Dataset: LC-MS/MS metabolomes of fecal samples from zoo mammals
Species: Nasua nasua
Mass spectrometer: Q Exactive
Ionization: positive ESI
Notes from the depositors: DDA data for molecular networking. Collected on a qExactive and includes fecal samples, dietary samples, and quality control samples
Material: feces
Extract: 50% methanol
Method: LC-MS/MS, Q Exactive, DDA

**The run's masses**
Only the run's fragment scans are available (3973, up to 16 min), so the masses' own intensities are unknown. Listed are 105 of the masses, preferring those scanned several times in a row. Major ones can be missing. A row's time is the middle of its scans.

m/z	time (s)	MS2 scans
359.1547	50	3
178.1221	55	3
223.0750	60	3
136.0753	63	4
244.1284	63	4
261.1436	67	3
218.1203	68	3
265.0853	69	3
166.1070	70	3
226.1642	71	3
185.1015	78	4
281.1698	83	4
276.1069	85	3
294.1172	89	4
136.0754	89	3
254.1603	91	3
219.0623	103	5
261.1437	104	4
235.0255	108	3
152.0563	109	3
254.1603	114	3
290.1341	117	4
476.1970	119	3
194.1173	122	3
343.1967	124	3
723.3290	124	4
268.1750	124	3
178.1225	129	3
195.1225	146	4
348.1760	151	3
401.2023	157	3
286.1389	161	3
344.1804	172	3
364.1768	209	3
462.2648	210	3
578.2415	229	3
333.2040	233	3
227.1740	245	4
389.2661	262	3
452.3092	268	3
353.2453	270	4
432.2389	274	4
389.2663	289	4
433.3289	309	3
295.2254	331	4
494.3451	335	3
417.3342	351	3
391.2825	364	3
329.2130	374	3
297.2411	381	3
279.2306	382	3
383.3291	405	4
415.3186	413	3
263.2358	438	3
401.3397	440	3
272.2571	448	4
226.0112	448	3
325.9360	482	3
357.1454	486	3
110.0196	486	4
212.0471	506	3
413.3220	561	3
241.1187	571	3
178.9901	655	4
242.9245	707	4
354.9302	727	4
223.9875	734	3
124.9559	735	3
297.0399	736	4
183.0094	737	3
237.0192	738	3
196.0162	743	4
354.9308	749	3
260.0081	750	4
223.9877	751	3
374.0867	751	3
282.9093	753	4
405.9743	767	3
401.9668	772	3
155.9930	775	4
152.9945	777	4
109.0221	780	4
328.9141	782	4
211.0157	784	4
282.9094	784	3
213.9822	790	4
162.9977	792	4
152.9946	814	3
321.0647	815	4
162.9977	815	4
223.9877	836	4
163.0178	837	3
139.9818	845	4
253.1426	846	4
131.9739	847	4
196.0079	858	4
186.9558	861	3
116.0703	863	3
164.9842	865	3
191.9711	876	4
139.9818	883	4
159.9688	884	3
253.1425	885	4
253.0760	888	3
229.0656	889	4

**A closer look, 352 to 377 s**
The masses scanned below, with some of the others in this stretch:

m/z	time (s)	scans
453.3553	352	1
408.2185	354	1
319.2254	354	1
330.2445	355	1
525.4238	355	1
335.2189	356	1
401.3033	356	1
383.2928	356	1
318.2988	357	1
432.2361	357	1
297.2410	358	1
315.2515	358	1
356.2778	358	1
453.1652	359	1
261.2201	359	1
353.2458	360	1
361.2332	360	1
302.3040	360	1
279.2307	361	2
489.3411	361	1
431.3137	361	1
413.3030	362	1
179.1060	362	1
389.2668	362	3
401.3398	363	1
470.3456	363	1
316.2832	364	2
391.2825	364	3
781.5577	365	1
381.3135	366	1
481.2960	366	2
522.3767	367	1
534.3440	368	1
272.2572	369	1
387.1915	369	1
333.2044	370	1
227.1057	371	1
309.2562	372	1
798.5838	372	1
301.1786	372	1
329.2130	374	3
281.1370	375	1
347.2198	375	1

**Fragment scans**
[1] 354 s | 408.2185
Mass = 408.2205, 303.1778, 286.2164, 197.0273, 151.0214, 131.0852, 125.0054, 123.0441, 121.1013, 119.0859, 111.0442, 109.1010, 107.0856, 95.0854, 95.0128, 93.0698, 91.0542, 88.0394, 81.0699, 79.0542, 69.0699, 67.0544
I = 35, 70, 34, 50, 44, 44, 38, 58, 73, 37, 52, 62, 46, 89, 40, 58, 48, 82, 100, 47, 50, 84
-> Best ion formula, uncertain: C22H34NO4S+.
Annotated peaks:
- 67.0544 C5H7+
- 69.0699 C5H9+
- 79.0542 C6H7+
- 81.0699 C6H9+
- 88.0394 C3H6NO2+
- 91.0542 C7H7+
- 93.0698 C7H9+
- 95.0128 C5H3O2+
- 95.0854 C7H11+
- 107.0856 C8H11+
- 109.1010 C8H13+
- 111.0442 C6H7O2+
- 119.0859 C9H11+
- 121.1013 C9H13+
- 123.0441 C7H7O2+
- 125.0054 C6H5OS+
- 131.0852 C10H11+
- 151.0214 C8H7OS+
- 197.0273 C9H9O3S+
- 286.2164 C19H28NO+
- 303.1778 C19H27OS+
- 408.2205 C22H34NO4S+ (precursor)

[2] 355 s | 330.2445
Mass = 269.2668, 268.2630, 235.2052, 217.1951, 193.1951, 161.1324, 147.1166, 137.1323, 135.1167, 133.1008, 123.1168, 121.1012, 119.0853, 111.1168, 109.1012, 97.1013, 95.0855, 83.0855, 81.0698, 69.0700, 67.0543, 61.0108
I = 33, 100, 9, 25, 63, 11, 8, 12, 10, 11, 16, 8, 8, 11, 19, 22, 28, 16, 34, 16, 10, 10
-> Formula C18H35NO2S ([M+H]+), rings plus double bonds: 2. No structure assigned.
Annotated peaks:
- 61.0108 C2H5S+
- 67.0543 C5H7+
- 69.0700 C5H9+
- 81.0698 C6H9+
- 83.0855 C6H11+
- 95.0855 C7H11+
- 97.1013 C7H13+
- 109.1012 C8H13+
- 111.1168 C8H15+
- 119.0853 C9H11+
- 121.1012 C9H13+
- 123.1168 C9H15+
- 133.1008 C10H13+
- 135.1167 C10H15+
- 137.1323 C10H17+
- 147.1166 C11H15+
- 161.1324 C12H17+
- 193.1951 C14H25+
- 217.1951 C16H25+
- 235.2052 C16H27O+
- 268.2630 C17H34NO+ (CH2OS lost)

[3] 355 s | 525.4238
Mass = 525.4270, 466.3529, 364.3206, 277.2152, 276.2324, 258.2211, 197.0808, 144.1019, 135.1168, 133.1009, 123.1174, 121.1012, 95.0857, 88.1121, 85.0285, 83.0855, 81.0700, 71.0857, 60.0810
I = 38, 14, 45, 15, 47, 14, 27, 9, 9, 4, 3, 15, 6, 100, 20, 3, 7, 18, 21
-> The ion is C30H57N2O5+. Likely class: Fatty Acyls.
Annotated peaks:
- 60.0810 C3H10N+
- 71.0857 C5H11+
- 81.0700 C6H9+
- 85.0285 C4H5O2+
- 88.1121 C5H14N+
- 95.0857 C7H11+
- 121.1012 C9H13+
- 135.1168 C10H15+
- 144.1019 C7H14NO2+
- 197.0808 C10H13O4+
- 258.2211 C18H28N+
- 276.2324 C18H30NO+
- 277.2152 C18H29O2+
- 364.3206 C23H42NO2+
- 466.3529 C27H48NO5+ (C3H9N lost)
- 525.4270 C30H57N2O5+ (precursor)

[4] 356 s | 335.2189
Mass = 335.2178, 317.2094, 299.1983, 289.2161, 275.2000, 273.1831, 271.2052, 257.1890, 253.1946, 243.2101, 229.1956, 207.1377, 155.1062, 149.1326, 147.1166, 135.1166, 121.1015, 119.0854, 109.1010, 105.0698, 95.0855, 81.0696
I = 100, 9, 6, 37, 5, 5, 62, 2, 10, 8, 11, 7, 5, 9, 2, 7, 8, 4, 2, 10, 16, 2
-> Level 3: C20H30O4 | [M+H]+ | C=CC1(C)CC(O)C2(CCC3C(C)(C(=O)O)CCCC3(C)C2=O)C1 or isomer. Compound class: Organooxygen compounds.
Annotated peaks:
- 105.0698 C8H9+
- 109.1010 C8H13+
- 119.0854 C9H11+
- 121.1015 C9H13+
- 135.1166 C10H15+
- 147.1166 C11H15+
- 149.1326 C11H17+
- 207.1377 C13H19O2+
- 229.1956 C17H25+
- 243.2101 C18H27+ (C2H4O4 lost)
- 253.1946 C19H25+
- 271.2052 C19H27O+ (CH2O2 + H2O lost)
- 289.2161 C19H29O2+ (CH2O2 lost)
- 317.2094 C20H29O3+ (H2O lost)
- 335.2178 C20H31O4+ (precursor)

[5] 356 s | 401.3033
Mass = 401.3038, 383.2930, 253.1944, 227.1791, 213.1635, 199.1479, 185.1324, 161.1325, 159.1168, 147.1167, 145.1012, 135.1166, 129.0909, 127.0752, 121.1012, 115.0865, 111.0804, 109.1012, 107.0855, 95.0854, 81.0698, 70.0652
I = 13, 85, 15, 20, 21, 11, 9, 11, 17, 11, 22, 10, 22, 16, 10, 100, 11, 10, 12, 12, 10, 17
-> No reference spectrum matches. No formula scored well. Neutral losses: H2O to 383.2930. Fragments with one fitting formula: 161.1325 C12H17+, 159.1168 C12H15+, 147.1167 C11H15+, 145.1012 C11H13+, 135.1166 C10H15+, 129.0909 C7H13O2+, 127.0752 C7H11O2+, 121.1012 C9H13+, 115.0865 C5H11N2O+, 111.0804 C7H11O+, 109.1012 C8H13+, 107.0855 C8H11+, 95.0854 C7H11+, 81.0698 C6H9+, 70.0652 C4H8N+. Often a marker: 70.0652 (proline immonium); isomers are possible.

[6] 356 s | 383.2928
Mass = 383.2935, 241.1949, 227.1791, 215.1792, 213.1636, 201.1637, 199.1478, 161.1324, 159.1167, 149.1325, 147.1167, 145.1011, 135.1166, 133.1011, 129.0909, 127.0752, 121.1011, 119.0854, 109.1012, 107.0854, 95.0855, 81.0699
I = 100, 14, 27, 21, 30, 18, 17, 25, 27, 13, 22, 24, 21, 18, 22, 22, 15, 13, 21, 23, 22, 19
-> The ion is C26H39O2+. Likely class: Steroids and steroid derivatives.
Annotated peaks:
- 81.0699 C6H9+
- 95.0855 C7H11+
- 107.0854 C8H11+
- 109.1012 C8H13+
- 119.0854 C9H11+
- 121.1011 C9H13+
- 127.0752 C7H11O2+
- 129.0909 C7H13O2+
- 133.1011 C10H13+
- 135.1166 C10H15+
- 145.1011 C11H13+
- 147.1167 C11H15+
- 149.1325 C11H17+
- 159.1167 C12H15+
- 161.1324 C12H17+
- 199.1478 C15H19+
- 201.1637 C15H21+
- 213.1636 C16H21+
- 215.1792 C16H23+
- 227.1791 C17H23+
- 241.1949 C18H25+
- 383.2935 C26H39O2+ (precursor)

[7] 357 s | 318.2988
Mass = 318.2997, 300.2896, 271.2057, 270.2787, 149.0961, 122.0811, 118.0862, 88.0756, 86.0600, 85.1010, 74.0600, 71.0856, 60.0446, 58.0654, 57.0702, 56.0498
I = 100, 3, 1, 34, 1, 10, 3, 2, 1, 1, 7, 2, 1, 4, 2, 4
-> The ion is C18H40NO3+. Likely class: Organonitrogen compounds.
Annotated peaks:
- 56.0498 C3H6N+
- 57.0702 C4H9+
- 58.0654 C3H8N+
- 71.0856 C5H11+
- 74.0600 C3H8NO+
- 88.0756 C4H10NO+
- 118.0862 C5H12NO2+
- 122.0811 C4H12NO3+
- 270.2787 C17H36NO+ (CH4O2 lost)
- 300.2896 C18H38NO2+ (H2O lost)
- 318.2997 C18H40NO3+ (precursor)

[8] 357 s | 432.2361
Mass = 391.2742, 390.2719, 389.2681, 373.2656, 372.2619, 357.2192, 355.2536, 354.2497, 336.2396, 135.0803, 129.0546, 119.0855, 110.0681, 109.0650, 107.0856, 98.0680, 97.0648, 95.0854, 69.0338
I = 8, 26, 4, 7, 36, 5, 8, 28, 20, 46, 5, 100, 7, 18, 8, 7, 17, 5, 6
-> Best ion formula, uncertain: C24H34NO6+.
Annotated peaks:
- 69.0338 C4H5O+
- 95.0854 C7H11+
- 97.0648 C6H9O+
- 107.0856 C8H11+
- 109.0650 C7H9O+
- 119.0855 C9H11+
- 129.0546 C6H9O3+
- 135.0803 C9H11O+

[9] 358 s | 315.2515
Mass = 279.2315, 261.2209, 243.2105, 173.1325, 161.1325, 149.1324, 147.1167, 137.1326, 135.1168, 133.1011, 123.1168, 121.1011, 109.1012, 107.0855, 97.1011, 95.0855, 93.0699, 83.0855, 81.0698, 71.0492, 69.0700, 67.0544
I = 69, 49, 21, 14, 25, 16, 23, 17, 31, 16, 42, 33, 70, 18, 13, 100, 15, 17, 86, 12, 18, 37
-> C18H35O4+; most likely C18H34O4 as [M+H]+. No structure assigned.
Chance of each structure for C18H34O4 [M+H]+:
- 18-hydroxy-(9,10)-epoxy-octadecanoate, O=C(O)CCCCCCCC1OC1CCCCCCCCO: 0.10
- something else: 0.90
Annotated peaks:
- 67.0544 C5H7+
- 69.0700 C5H9+
- 71.0492 C4H7O+
- 81.0698 C6H9+
- 83.0855 C6H11+
- 93.0699 C7H9+
- 95.0855 C7H11+
- 97.1011 C7H13+
- 107.0855 C8H11+
- 109.1012 C8H13+
- 121.1011 C9H13+
- 123.1168 C9H15+
- 133.1011 C10H13+
- 135.1168 C10H15+
- 137.1326 C10H17+
- 147.1167 C11H15+
- 149.1324 C11H17+
- 161.1325 C12H17+
- 173.1325 C13H17+
- 243.2105 C18H27+
- 261.2209 C18H29O+ (3 H2O lost)
- 279.2315 C18H31O2+ (2 H2O lost)

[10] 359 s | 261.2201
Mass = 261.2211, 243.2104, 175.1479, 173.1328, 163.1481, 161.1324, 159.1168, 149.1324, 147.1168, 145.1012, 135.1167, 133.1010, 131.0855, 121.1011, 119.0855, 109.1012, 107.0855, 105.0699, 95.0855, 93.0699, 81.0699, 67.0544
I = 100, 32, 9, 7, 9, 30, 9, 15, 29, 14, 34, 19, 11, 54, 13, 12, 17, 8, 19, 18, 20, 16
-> The ion is C18H29O+.
Annotated peaks:
- 67.0544 C5H7+
- 81.0699 C6H9+
- 93.0699 C7H9+
- 95.0855 C7H11+
- 105.0699 C8H9+
- 107.0855 C8H11+
- 109.1012 C8H13+
- 119.0855 C9H11+
- 121.1011 C9H13+
- 131.0855 C10H11+
- 133.1010 C10H13+
- 135.1167 C10H15+
- 145.1012 C11H13+
- 147.1168 C11H15+
- 149.1324 C11H17+
- 159.1168 C12H15+
- 161.1324 C12H17+
- 163.1481 C12H19+ (C6H10O lost)
- 173.1328 C13H17+ (C5H12O lost)
- 175.1479 C13H19+ (C5H10O lost)
- 243.2104 C18H27+ (H2O lost)
- 261.2211 C18H29O+ (precursor)

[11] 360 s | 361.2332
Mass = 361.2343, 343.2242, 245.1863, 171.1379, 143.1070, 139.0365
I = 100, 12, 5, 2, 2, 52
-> C20H34NaO4+; most likely C20H34O4 as [M+Na]+. No structure assigned.
Annotated peaks:
- 139.0365 C5H8NaO3+
- 245.1863 C15H26NaO+
- 343.2242 C20H32NaO3+ (H2O lost)
- 361.2343 C20H34NaO4+ (precursor)

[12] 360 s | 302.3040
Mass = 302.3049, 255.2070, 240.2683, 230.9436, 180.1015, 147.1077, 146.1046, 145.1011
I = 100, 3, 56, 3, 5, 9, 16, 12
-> C18H40NO2+; most likely C18H39NO2 as [M+H]+. No structure assigned.
Annotated peaks:
- 240.2683 C16H34N+ (C2H6O2 lost)
- 302.3049 C18H40NO2+ (precursor)

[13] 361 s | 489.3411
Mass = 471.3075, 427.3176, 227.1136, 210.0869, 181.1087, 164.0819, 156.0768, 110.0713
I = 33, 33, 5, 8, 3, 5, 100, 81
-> C27H45N4O4+; most likely C27H44N4O4 as [M+H]+. No structure assigned. Likely class: Carboxylic acids and derivatives.
Annotated peaks:
- 110.0713 C5H8N3+
- 156.0768 C6H10N3O2+
- 164.0819 C8H10N3O+
- 210.0869 C9H12N3O3+
- 227.1136 C9H15N4O3+
- 427.3176 C26H41N3O2+•
- 471.3075 C27H41N3O4+•

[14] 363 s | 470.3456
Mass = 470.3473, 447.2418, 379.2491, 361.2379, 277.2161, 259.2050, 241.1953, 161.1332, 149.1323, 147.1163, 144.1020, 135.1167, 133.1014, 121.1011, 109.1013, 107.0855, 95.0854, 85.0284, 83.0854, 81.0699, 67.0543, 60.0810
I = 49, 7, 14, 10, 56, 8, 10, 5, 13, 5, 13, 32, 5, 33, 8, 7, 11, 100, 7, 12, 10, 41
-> acylcarnitine; CAR 19:2;O2; C26H47NO6; [M+H]+. Only the carbons, unsaturation and extra oxygens of the chain are known.
Annotated peaks:
- 60.0810 C3H10N+
- 67.0543 C5H7+
- 81.0699 C6H9+
- 83.0854 C6H11+
- 85.0284 C4H5O2+
- 95.0854 C7H11+
- 107.0855 C8H11+
- 109.1013 C8H13+
- 121.1011 C9H13+
- 133.1014 C10H13+
- 135.1167 C10H15+
- 144.1020 C7H14NO2+
- 147.1163 C11H15+
- 149.1323 C11H17+
- 161.1332 C12H17+
- 241.1953 C18H25+
- 277.2161 C18H29O2+
- 470.3473 C26H48NO6+ (precursor)

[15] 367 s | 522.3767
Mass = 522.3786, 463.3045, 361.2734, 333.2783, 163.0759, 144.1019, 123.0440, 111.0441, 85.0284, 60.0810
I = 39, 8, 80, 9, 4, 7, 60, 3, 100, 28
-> C30H52NO6+; most likely C30H51NO6 as [M+H]+. No structure assigned. Likely class: Fatty Acyls.
Chance of each structure for C30H51NO6 [M+H]+:
- C[N+](C)(C)CC(CC(=O)[O-])OC(=O)CCCCCCCCCCCCCCCCc1cc(O)cc(O)c1 (in silico): 0.18
- CC(CCCCCCCCCCCCCCc1cc(O)cc(O)c1)C(=O)OC(CC(=O)[O-])C[N+](C)(C)C (in silico): 0.03
- something else: 0.79
Annotated peaks:
- 60.0810 C3H10N+
- 85.0284 C4H5O2+
- 123.0440 C7H7O2+
- 144.1019 C7H14NO2+
- 333.2783 C22H37O2+
- 361.2734 C23H37O3+
- 463.3045 C27H43O6+ (C3H9N lost)
- 522.3786 C30H52NO6+ (precursor)

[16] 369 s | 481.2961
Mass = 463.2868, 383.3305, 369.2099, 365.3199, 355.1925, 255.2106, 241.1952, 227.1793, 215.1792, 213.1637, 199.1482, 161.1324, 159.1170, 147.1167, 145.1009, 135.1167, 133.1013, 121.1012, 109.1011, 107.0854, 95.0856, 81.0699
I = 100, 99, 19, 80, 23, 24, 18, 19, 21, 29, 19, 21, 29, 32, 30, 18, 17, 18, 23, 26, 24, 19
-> C27H45O5S+; most likely C27H48O7S as [M+H-2H2O]+. No structure assigned. Likely class: Steroids and steroid derivatives.
Chance of each structure for C27H48O7S [M+H-2H2O]+:
- CC(CCCC(C)C1CCC2C3C(O)CC4CC(O)CCC4(C)C3CC(O)C12C)COS(=O)(=O)O (in silico): 0.10
- something else: 0.90
Annotated peaks:
- 81.0699 C6H9+
- 95.0856 C7H11+
- 107.0854 C8H11+
- 109.1011 C8H13+
- 121.1012 C9H13+
- 133.1013 C10H13+
- 135.1167 C10H15+
- 145.1009 C11H13+
- 147.1167 C11H15+
- 159.1170 C12H15+
- 161.1324 C12H17+
- 199.1482 C15H19+
- 213.1637 C16H21+
- 215.1792 C16H23+
- 227.1793 C17H23+
- 241.1952 C18H25+
- 255.2106 C19H27+
- 355.1925 C19H31O4S+
- 369.2099 C20H33O4S+
- 383.3305 C27H43O+ (H2O4S lost)
- 463.2868 C27H43O4S+ (H2O lost)

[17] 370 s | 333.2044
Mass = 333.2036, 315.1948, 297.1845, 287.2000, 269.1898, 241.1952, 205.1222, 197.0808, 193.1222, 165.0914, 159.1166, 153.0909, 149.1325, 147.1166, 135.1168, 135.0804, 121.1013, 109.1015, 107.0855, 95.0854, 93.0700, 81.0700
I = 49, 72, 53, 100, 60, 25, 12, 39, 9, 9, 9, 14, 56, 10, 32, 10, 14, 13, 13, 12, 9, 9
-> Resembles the [M+H]+ spectrum of a known compound (C=CC1(C)CC(O)C2(CCC3C(C)(C(=O)O)CCCC3(C)C2=O)C1, m/z 335.2217); the precursor differs by -H2. Likely C20H28O4, observed as [M+H]+. The scaffold is a hypothesis.
Annotated peaks:
- 107.0855 C8H11+
- 109.1015 C8H13+
- 121.1013 C9H13+
- 135.1168 C10H15+
- 147.1166 C11H15+
- 149.1325 C11H17+
- 159.1166 C12H15+
- 193.1222 C12H17O2+
- 205.1222 C13H17O2+
- 241.1952 C18H25+ (C2H4O4 lost)
- 269.1898 C19H25O+ (CH2O2 + H2O lost)
- 287.2000 C19H27O2+ (CH2O2 lost)
- 297.1845 C20H25O2+ (2 H2O lost)
- 315.1948 C20H27O3+ (H2O lost)
- 333.2036 C20H29O4+ (precursor)

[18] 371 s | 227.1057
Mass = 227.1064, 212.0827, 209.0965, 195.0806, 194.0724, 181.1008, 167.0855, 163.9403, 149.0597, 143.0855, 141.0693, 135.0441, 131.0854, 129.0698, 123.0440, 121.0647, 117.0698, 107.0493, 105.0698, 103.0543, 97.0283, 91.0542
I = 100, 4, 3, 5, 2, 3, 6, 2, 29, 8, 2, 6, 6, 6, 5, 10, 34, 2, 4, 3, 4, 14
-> The ion is C15H15O2+.
Annotated peaks:
- 91.0542 C7H7+
- 97.0283 C5H5O2+
- 103.0543 C8H7+
- 105.0698 C8H9+
- 107.0493 C7H7O+
- 117.0698 C9H9+
- 121.0647 C8H9O+
- 123.0440 C7H7O2+
- 129.0698 C10H9+ (C5H6O2 lost)
- 131.0854 C10H11+ (C5H4O2 lost)
- 135.0441 C8H7O2+ (C7H8 lost)
- 141.0693 C11H9+ (C4H6O2 lost)
- 143.0855 C11H11+ (C4H4O2 lost)
- 149.0597 C9H9O2+ (C6H6 lost)
- 167.0855 C13H11+ (C2H4O2 lost)
- 181.1008 C14H13+ (CH2O2 lost)
- 195.0806 C14H11O+ (CH4O lost)
- 209.0965 C15H13O+ (H2O lost)
- 212.0827 C14H12O2+•
- 227.1064 C15H15O2+ (precursor)

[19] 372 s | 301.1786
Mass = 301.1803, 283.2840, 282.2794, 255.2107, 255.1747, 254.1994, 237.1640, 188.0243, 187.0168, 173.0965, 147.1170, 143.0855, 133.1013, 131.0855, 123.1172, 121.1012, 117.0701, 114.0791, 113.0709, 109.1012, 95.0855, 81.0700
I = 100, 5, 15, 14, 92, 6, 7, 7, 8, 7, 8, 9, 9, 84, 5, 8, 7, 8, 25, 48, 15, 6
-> C19H25O3+; most likely C19H24O3 as [M+H]+. No structure assigned. Likely class: Prenol lipids.
Chance of each structure for C19H24O3 [M+H]+:
- Angustanoic acid G, CC(=O)c1ccc2c(c1)CCC1C(C)(C(=O)O)CCCC21C: 0.49
- something else: 0.51
Annotated peaks:
- 81.0700 C6H9+
- 95.0855 C7H11+
- 109.1012 C8H13+
- 117.0701 C9H9+
- 121.1012 C9H13+
- 123.1172 C9H15+
- 131.0855 C10H11+
- 133.1013 C10H13+
- 143.0855 C11H11+
- 147.1170 C11H15+
- 173.0965 C12H13O+
- 237.1640 C18H21+ (CH2O2 + H2O lost)
- 255.1747 C18H23O+ (CH2O2 lost)
- 301.1803 C19H25O3+ (precursor)

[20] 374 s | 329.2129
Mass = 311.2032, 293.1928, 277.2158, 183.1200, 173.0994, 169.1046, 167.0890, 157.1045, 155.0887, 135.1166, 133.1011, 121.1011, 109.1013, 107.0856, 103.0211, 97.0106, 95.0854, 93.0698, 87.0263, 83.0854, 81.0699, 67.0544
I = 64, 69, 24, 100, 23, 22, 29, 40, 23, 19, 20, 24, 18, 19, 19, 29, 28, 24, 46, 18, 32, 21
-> The ion is C18H33O3S+.
Annotated peaks:
- 67.0544 C5H7+
- 81.0699 C6H9+
- 83.0854 C6H11+
- 87.0263 C4H7S+
- 93.0698 C7H9+
- 95.0854 C7H11+
- 97.0106 C5H5S+
- 103.0211 C4H7OS+
- 107.0856 C8H11+
- 109.1013 C8H13+
- 121.1011 C9H13+
- 133.1011 C10H13+
- 135.1166 C10H15+
- 155.0887 C9H15S+
- 157.1045 C9H17S+
- 167.0890 C10H15S+
- 169.1046 C10H17S+
- 173.0994 C9H17OS+
- 183.1200 C11H19S+
- 277.2158 C18H29O2+
- 293.1928 C18H29OS+ (2 H2O lost)
- 311.2032 C18H31O2S+ (H2O lost)

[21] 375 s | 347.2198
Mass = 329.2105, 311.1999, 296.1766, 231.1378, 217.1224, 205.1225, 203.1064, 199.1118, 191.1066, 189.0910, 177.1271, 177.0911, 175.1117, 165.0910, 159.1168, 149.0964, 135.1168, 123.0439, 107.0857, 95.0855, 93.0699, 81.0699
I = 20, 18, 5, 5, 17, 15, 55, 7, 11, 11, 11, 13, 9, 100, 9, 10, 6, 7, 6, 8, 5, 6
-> C21H31O4+; most likely C21H30O4 as [M+H]+. No structure assigned.
Chance of each structure for C21H30O4 [M+H]+:
- Cc1c(C)c2c(c(C)c1O)C=CC(C)(CCCC(C)CCC(=O)O)O2 (in silico): 0.13
- something else: 0.87
Annotated peaks:
- 81.0699 C6H9+
- 93.0699 C7H9+
- 95.0855 C7H11+
- 107.0857 C8H11+
- 123.0439 C7H7O2+
- 135.1168 C10H15+
- 149.0964 C10H13O+
- 159.1168 C12H15+
- 165.0910 C10H13O2+
- 175.1117 C12H15O+
- 177.0911 C11H13O2+
- 177.1271 C12H17O+
- 189.0910 C12H13O2+
- 191.1066 C12H15O2+
- 199.1118 C14H15O+
- 203.1064 C13H15O2+
- 205.1225 C13H17O2+
- 217.1224 C14H17O2+
- 231.1378 C15H19O2+
- 311.1999 C21H27O2+ (2 H2O lost)
- 329.2105 C21H29O3+ (H2O lost)

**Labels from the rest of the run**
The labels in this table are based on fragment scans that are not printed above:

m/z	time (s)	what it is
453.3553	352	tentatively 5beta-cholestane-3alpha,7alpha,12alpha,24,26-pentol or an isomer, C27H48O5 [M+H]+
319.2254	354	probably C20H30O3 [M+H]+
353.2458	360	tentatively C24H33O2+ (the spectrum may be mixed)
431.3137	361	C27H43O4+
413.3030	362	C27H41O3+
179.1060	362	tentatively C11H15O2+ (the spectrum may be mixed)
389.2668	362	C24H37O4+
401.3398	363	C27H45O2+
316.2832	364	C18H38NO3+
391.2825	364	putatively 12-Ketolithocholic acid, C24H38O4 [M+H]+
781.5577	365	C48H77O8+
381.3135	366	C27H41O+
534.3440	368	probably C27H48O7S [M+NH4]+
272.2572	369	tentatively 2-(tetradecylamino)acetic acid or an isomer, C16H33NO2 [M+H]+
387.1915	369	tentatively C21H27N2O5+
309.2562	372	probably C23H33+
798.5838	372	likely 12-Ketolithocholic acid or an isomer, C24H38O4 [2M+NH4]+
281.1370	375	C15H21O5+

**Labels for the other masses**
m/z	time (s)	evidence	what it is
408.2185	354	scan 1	tentatively C22H34NO4S+
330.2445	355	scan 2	probably C18H35NO2S [M+H]+
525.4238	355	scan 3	C30H57N2O5+
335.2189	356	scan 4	tentatively C=CC1(C)CC(O)C2(CCC3C(C)(C(=O)O)CCCC3(C)C2=O)C1 or an isomer, C20H30O4 [M+H]+
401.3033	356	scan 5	unassigned
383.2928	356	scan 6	C26H39O2+
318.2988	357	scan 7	C18H40NO3+
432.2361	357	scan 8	tentatively C24H34NO6+
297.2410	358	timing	probably [M+H-H2O]+ of the molecule that gives 315.2515 (C18H34O4)
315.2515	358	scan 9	probably C18H34O4 [M+H]+
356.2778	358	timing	probably [M+NH4]+ of the molecule that gives 361.2332 (C20H34O4)
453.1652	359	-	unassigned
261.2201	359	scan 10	C18H29O+
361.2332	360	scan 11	probably C20H34O4 [M+Na]+
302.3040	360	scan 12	probably C18H39NO2 [M+H]+
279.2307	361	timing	probably [M+H-2H2O]+ of the molecule that gives 315.2515 (C18H34O4)
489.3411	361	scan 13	probably C27H44N4O4 [M+H]+
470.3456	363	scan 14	CAR 19:2;O2, C26H47NO6 [M+H]+
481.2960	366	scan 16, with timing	probably [M+H-2H2O]+ of the molecule that gives 534.3440 (C27H48O7S)
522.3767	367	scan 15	probably C30H51NO6 [M+H]+
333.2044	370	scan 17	probably C20H28O4 [M+H]+
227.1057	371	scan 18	C15H15O2+
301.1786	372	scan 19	probably C19H24O3 [M+H]+
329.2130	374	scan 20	C18H33O3S+
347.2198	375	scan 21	probably C21H30O4 [M+H]+

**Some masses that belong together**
- At 358 s, 3 masses probably come from one molecule, C18H34O4: 315.2515 [M+H]+, 297.2410 [M+H-H2O]+ and 279.2307 [M+H-2H2O]+.
- At 360 s, 2 masses probably come from one molecule, C20H34O4: 361.2332 [M+Na]+ and 356.2778 [M+NH4]+.
- At 368 s, 2 masses probably come from one molecule, C27H48O7S: 534.3440 [M+NH4]+ and 481.2960 [M+H-2H2O]+.